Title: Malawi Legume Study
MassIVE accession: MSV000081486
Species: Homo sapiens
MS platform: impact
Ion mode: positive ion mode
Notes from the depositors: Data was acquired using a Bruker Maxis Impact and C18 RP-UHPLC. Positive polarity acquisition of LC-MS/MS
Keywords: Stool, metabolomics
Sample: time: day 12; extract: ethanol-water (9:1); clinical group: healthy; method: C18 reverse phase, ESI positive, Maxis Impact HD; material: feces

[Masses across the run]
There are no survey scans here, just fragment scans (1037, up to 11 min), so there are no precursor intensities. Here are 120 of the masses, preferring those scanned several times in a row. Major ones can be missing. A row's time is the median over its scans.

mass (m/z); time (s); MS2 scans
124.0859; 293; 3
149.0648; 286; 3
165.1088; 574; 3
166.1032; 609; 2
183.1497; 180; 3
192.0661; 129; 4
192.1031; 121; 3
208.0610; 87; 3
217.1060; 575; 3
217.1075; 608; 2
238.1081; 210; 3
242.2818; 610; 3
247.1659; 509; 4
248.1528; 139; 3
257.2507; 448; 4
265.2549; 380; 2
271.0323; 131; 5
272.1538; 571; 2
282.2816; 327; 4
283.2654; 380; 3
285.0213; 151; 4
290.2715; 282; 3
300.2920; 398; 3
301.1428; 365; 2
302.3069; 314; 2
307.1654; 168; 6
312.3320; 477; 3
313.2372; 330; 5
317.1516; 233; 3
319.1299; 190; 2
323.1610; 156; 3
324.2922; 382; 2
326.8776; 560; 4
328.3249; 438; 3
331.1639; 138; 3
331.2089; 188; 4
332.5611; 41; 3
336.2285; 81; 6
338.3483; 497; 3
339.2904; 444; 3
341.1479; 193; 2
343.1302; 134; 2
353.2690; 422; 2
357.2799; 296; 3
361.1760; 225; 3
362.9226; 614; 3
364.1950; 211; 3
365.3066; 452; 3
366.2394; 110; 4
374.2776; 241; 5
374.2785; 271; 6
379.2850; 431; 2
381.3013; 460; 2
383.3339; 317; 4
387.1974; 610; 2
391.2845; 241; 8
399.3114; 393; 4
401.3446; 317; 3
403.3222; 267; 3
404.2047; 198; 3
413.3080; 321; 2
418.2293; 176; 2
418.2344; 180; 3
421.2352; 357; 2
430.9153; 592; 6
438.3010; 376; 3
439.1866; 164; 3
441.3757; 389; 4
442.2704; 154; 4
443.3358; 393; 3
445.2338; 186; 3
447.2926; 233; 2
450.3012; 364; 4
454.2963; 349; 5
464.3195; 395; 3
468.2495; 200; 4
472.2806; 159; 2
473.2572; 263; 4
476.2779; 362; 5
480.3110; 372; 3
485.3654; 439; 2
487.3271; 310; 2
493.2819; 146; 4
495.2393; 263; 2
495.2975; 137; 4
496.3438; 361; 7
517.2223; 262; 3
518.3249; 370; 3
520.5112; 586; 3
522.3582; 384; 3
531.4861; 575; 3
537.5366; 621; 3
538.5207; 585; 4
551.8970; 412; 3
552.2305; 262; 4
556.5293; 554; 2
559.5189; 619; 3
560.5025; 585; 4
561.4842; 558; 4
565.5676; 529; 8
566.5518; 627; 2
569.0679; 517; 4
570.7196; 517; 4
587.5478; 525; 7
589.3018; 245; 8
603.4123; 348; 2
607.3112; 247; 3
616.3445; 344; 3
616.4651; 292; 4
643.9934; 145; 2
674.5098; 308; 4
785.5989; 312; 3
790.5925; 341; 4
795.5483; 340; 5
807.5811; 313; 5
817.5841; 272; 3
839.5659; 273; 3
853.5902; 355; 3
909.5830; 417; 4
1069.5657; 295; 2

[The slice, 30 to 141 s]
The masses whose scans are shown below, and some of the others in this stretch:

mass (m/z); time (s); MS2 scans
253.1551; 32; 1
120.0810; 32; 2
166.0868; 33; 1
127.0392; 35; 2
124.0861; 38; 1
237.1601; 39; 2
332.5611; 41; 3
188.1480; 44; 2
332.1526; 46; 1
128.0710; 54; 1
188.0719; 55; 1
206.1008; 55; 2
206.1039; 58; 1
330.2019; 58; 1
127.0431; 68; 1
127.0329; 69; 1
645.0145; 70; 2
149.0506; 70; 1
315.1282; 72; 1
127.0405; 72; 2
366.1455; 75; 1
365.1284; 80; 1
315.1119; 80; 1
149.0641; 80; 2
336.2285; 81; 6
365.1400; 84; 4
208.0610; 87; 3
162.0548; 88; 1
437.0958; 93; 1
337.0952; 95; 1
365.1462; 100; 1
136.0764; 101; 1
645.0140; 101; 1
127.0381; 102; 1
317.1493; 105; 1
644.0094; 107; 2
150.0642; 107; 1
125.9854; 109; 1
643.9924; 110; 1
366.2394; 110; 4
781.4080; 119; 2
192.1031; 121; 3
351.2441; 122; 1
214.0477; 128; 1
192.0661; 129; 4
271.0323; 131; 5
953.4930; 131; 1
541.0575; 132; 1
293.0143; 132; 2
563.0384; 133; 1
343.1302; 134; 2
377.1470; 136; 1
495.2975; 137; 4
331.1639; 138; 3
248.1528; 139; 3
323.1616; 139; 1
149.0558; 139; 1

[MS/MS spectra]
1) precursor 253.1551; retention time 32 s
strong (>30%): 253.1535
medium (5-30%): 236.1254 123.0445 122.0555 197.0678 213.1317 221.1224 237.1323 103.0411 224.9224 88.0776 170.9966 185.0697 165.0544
Tentative composition C13H21N2O3+. This scan alone may not settle the call.

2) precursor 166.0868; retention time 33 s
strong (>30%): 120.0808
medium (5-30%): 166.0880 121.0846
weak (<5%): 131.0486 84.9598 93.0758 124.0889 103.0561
Likely Phenylalanine, NC(Cc1ccccc1)C(=O)O (C9H11NO2, [M+H]+). This scan alone may not settle the call. Confidence 0.76.
Assigned peaks:
m/z 120.0808 C8H10N+ phenylalanine immonium
m/z 131.0486 C9H7O+ (H2O + NH3 lost)
m/z 166.0880 precursor
Structure candidates for C9H11NO2 [M+H]+, most likely first:
Phenylalanine, NC(Cc1ccccc1)C(=O)O 0.76
something else 0.24

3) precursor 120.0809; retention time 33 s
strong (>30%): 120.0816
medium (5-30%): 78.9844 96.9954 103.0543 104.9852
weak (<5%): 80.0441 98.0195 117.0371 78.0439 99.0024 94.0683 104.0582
Tentative composition C8H10N+.

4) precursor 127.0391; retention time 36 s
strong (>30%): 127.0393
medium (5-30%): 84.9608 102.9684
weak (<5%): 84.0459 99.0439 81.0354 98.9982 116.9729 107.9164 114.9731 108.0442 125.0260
Tentative composition C6H7O3+. This spectrum alone may not be enough to confirm it.

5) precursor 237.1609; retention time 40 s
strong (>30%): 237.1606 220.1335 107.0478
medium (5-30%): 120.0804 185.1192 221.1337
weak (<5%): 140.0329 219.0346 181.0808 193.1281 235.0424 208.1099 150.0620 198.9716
Tentative composition C13H21N2O2+.

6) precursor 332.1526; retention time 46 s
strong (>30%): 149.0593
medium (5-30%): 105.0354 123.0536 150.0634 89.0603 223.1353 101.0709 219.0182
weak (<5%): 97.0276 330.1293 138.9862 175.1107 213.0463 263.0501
By mass alone: 101.0709 C4H9N2O+, 89.0603 C4H9O2+. No confident formula. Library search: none.

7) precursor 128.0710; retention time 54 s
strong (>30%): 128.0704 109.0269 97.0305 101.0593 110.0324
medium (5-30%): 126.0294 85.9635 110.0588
Likely formula C6H9NO2 ([M+H]+, ion C6H10NO2+).

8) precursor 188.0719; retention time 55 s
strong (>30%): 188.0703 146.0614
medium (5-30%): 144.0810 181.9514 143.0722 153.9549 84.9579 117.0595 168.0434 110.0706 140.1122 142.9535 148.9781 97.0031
The ion is C11H10NO2+. This scan alone may not settle the call.

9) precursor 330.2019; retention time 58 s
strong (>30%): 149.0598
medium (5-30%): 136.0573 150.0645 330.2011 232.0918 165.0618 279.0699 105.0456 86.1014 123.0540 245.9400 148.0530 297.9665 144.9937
Tentative composition C15H28N3O5+. This ion alone may not settle the call. Confidence 0.71.
Assigned peaks:
m/z 105.0456 C6H5N2+
m/z 149.0598 C9H9O2+
m/z 232.0918 C8H14N3O5+ (C7H14 lost)
m/z 330.2011 precursor

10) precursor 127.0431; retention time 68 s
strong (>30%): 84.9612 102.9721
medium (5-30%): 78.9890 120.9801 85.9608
Reads as inorganic or metal-containing ion. Confidence 0.80.

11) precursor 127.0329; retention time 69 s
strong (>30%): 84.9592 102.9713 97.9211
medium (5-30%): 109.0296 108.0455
No confident formula. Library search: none.

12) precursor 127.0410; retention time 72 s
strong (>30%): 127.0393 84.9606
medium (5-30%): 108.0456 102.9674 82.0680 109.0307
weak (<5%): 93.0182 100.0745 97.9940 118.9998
Reads as inorganic or metal-containing ion. This scan alone may not settle the call. Confidence 0.68.

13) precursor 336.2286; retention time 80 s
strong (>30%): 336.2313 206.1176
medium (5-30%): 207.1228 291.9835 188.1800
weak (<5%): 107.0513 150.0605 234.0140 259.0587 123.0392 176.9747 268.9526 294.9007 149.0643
Likely formula C18H29N3O3 ([M+H]+, ion C18H30N3O3+). This scan alone may not settle the call. Confidence 0.90.
Assigned peaks:
m/z 206.1176 C12H16NO2+
m/z 336.2313 precursor
Structure candidates for C18H29N3O3 [M+H]+, most likely first:
CC(=O)NCCCCNCCCNC(=O)CCc1ccc(O)cc1 (in silico) 0.20
something else 0.80

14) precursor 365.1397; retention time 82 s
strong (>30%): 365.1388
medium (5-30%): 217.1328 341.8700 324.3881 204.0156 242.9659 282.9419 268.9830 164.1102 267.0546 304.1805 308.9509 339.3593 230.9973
Tentative composition C17H26NaO5S+. This ion alone may not settle the call.

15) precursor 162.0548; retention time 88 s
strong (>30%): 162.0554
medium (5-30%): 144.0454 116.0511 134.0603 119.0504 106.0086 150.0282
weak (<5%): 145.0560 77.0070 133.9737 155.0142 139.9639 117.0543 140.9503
The ion is C9H8NO2+. May be an in-source fragment.

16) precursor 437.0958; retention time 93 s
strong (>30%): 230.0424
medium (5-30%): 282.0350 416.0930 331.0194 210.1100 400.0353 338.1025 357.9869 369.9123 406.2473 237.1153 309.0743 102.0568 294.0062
Tentative composition C20H18N2NaO8+. This scan alone may not settle the call. Confidence 0.85.
Assigned peaks:
m/z 230.0424 C10H9NNaO4+

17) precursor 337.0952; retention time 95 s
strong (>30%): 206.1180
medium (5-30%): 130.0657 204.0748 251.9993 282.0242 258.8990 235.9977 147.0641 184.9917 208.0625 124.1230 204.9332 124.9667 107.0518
Tentatively Clonixeril, Cc1c(Cl)cccc1Nc1ncccc1C(=O)OCC(O)CO (C16H17ClN2O4, [M+H]+). This scan alone may not settle the call. Confidence 0.51.
Assigned peaks:
m/z 130.0657 C9H8N+
m/z 147.0641 C6H11O4+
m/z 206.1180 C12H16NO2+
Structure candidates for C16H17ClN2O4 [M+H]+, most likely first:
Clonixeril, Cc1c(Cl)cccc1Nc1ncccc1C(=O)OCC(O)CO 0.51
something else 0.49

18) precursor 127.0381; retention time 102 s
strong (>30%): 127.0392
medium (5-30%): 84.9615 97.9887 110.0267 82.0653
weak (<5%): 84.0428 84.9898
Tentative composition C6H7O3+. This scan alone may not settle the call.

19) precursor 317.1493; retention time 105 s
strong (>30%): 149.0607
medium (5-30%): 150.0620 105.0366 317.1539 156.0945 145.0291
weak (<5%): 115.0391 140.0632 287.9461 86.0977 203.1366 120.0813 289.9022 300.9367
Tentative composition C17H21N2O4+. This scan alone may not settle the call. Confidence 0.72.
Assigned peaks:
m/z 115.0391 C5H7O3+
m/z 145.0291 C9H5O2+
m/z 149.0607 C9H9O2+

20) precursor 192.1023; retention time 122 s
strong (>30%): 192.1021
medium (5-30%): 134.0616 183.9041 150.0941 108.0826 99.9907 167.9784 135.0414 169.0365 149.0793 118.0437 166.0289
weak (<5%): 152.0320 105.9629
Tentative composition C11H14NO2+.

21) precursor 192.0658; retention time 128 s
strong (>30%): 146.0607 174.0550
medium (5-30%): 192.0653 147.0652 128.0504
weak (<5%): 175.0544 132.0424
Likely (2-oxo-2,3-dihydro-1H-indol-3-yl)acetic acid, O=C(O)CC1C(O)=Nc2ccccc21 (C10H9NO3, [M+H]+). Confidence 0.78. Class: Indoles and derivatives.
Assigned peaks:
m/z 128.0504 C9H6N+ (CH2O2 + H2O lost)
m/z 146.0607 C9H8NO+ (CH2O2 lost)
m/z 174.0550 C10H8NO2+ (H2O lost)
m/z 192.0653 precursor
Structure candidates for C10H9NO3 [M+H]+, most likely first:
(2-oxo-2,3-dihydro-1H-indol-3-yl)acetic acid, O=C(O)CC1C(O)=Nc2ccccc21 0.78
4-hydroxy-1,2-dihydroquinoline-2-carboxylic acid, O=C(O)C1C=C(O)c2ccccc2N1 0.03
something else 0.19

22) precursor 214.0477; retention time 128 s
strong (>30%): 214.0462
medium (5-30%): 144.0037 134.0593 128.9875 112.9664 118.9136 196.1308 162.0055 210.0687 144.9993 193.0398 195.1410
Appears at about the same time as scan 21, and together they fit one molecule, C10H9NO3, as [M+H]+ there and [M+Na]+ here. The ion is then C10H9NNaO3+.

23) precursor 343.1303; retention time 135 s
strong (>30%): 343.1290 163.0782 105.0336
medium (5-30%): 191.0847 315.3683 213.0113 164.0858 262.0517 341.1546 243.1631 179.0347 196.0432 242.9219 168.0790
Tentative composition C18H19N2O5+. This scan alone may not settle the call.

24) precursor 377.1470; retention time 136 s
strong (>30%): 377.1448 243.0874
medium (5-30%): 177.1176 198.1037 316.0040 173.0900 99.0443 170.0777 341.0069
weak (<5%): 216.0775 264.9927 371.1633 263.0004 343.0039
Tentatively Riboflavin, Cc1cc2nc3c(=O)[nH]c(=O)nc-3n(CC(O)C(O)C(O)CO)c2cc1C (C17H20N4O6, [M+H]+). Confidence 0.56.
Assigned peaks:
m/z 99.0443 C5H7O2+
m/z 170.0777 C3H12N3O5+
m/z 198.1037 C12H12N3+
m/z 216.0775 C11H10N3O2+
m/z 377.1448 precursor
Structure candidates for C17H20N4O6 [M+H]+, most likely first:
Riboflavin, Cc1cc2nc3c(=O)[nH]c(=O)nc-3n(CC(O)C(O)C(O)CO)c2cc1C 0.56
Cc1ccc2c(nc3c(=O)[nH]c(=O)nc-3n2CC(O)C(O)C(O)CO)c1C 0.05
something else 0.39

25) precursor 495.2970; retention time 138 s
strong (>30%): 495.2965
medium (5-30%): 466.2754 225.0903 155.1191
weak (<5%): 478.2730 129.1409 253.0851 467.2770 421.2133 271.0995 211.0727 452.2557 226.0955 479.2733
Likely formula C28H38N4O4 ([M+H]+, ion C28H39N4O4+). Confidence 0.93.
Assigned peaks:
m/z 155.1191 C8H15N2O+
m/z 211.0727 C9H11N2O4+
m/z 225.0903 C15H13O2+
m/z 253.0851 C16H13O3+
m/z 421.2133 C25H29N2O4+ (C3H10N2 lost)
m/z 452.2557 C26H34N3O4+ (C2H5N lost)
m/z 478.2730 C28H36N3O4+ (NH3 lost)
m/z 495.2965 precursor
Structure candidates for C28H38N4O4 [M+H]+, most likely first:
O=C1CC2NCCCNCCCCN(CCCN1)C(=O)CCc1ccc(O)c(c1)Oc1ccc2cc1 (in silico) 0.08
O=C1CC2NCCCNCCCCN(CCCN1)C(=O)C(Cc1ccc(O)cc1)c1cc2ccc1O (in silico) 0.03
something else 0.89

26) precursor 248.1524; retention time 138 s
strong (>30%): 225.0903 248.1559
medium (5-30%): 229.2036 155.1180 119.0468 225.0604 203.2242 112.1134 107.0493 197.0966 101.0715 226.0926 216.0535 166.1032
By mass alone: 112.1134 C7H14N+, 101.0715 C4H9N2O+. No confident formula. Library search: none.

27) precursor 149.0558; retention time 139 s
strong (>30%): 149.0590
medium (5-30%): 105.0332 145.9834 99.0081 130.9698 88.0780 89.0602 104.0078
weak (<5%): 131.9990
No confident formula. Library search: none.

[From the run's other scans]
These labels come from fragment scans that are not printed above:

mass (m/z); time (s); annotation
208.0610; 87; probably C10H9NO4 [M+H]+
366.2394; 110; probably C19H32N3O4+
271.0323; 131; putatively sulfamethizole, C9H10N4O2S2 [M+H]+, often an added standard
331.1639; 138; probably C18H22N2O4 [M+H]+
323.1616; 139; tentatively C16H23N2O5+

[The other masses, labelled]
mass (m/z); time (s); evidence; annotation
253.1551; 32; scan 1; tentatively C13H21N2O3+
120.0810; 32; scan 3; tentatively C8H10N+
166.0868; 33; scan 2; likely Phenylalanine, C9H11NO2 [M+H]+
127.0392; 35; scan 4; tentatively C6H7O3+
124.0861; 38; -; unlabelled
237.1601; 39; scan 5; tentatively C13H21N2O2+
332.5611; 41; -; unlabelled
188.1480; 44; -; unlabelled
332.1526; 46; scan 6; unlabelled
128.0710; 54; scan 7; probably C6H9NO2 [M+H]+
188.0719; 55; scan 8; probably C11H10NO2+
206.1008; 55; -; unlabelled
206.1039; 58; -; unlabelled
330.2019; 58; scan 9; tentatively C15H28N3O5+
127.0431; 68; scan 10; probably an inorganic or metal-containing ion
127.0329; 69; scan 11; unlabelled
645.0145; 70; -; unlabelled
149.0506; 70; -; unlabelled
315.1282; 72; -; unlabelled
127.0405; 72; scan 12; probably an inorganic or metal-containing ion
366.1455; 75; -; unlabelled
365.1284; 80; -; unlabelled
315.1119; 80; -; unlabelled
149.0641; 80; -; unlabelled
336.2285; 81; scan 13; probably C18H29N3O3 [M+H]+
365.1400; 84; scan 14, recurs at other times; tentatively C17H26NaO5S+ (perhaps background, or a peak's tail)
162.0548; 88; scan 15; probably C9H8NO2+
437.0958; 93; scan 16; tentatively C20H18N2NaO8+
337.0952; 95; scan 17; tentatively Clonixeril, C16H17ClN2O4 [M+H]+
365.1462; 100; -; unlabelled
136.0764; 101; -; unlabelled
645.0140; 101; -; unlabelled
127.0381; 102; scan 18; tentatively C6H7O3+
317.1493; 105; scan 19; tentatively C17H21N2O4+
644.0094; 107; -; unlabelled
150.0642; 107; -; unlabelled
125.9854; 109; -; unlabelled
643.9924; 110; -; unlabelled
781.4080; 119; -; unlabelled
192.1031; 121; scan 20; tentatively C11H14NO2+
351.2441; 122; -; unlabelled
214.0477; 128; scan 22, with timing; probably [M+Na]+ of the molecule that gives 192.0661 (likely (2-oxo-2,3-dihydro-1H-indol-3-yl)acetic acid)
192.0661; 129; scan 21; likely (2-oxo-2,3-dihydro-1H-indol-3-yl)acetic acid, C10H9NO3 [M+H]+
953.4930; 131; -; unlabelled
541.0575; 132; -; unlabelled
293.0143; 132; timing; probably [M+Na]+ of the molecule that gives 271.0323 (putatively sulfamethizole), often an added standard
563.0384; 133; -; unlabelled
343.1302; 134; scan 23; tentatively C18H19N2O5+
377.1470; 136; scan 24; tentatively Riboflavin, C17H20N4O6 [M+H]+
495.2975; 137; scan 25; probably C28H38N4O4 [M+H]+
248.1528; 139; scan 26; unlabelled
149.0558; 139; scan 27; unlabelled

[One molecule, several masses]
- At 129 s, 2 masses probably come from one molecule, likely (2-oxo-2,3-dihydro-1H-indol-3-yl)acetic acid (C10H9NO3): 192.0661 [M+H]+ and 214.0477 [M+Na]+.
- At 131 s, 2 masses probably come from one molecule, putatively sulfamethizole (C9H10N4O2S2), often an added standard: 271.0323 [M+H]+ and 293.0143 [M+Na]+.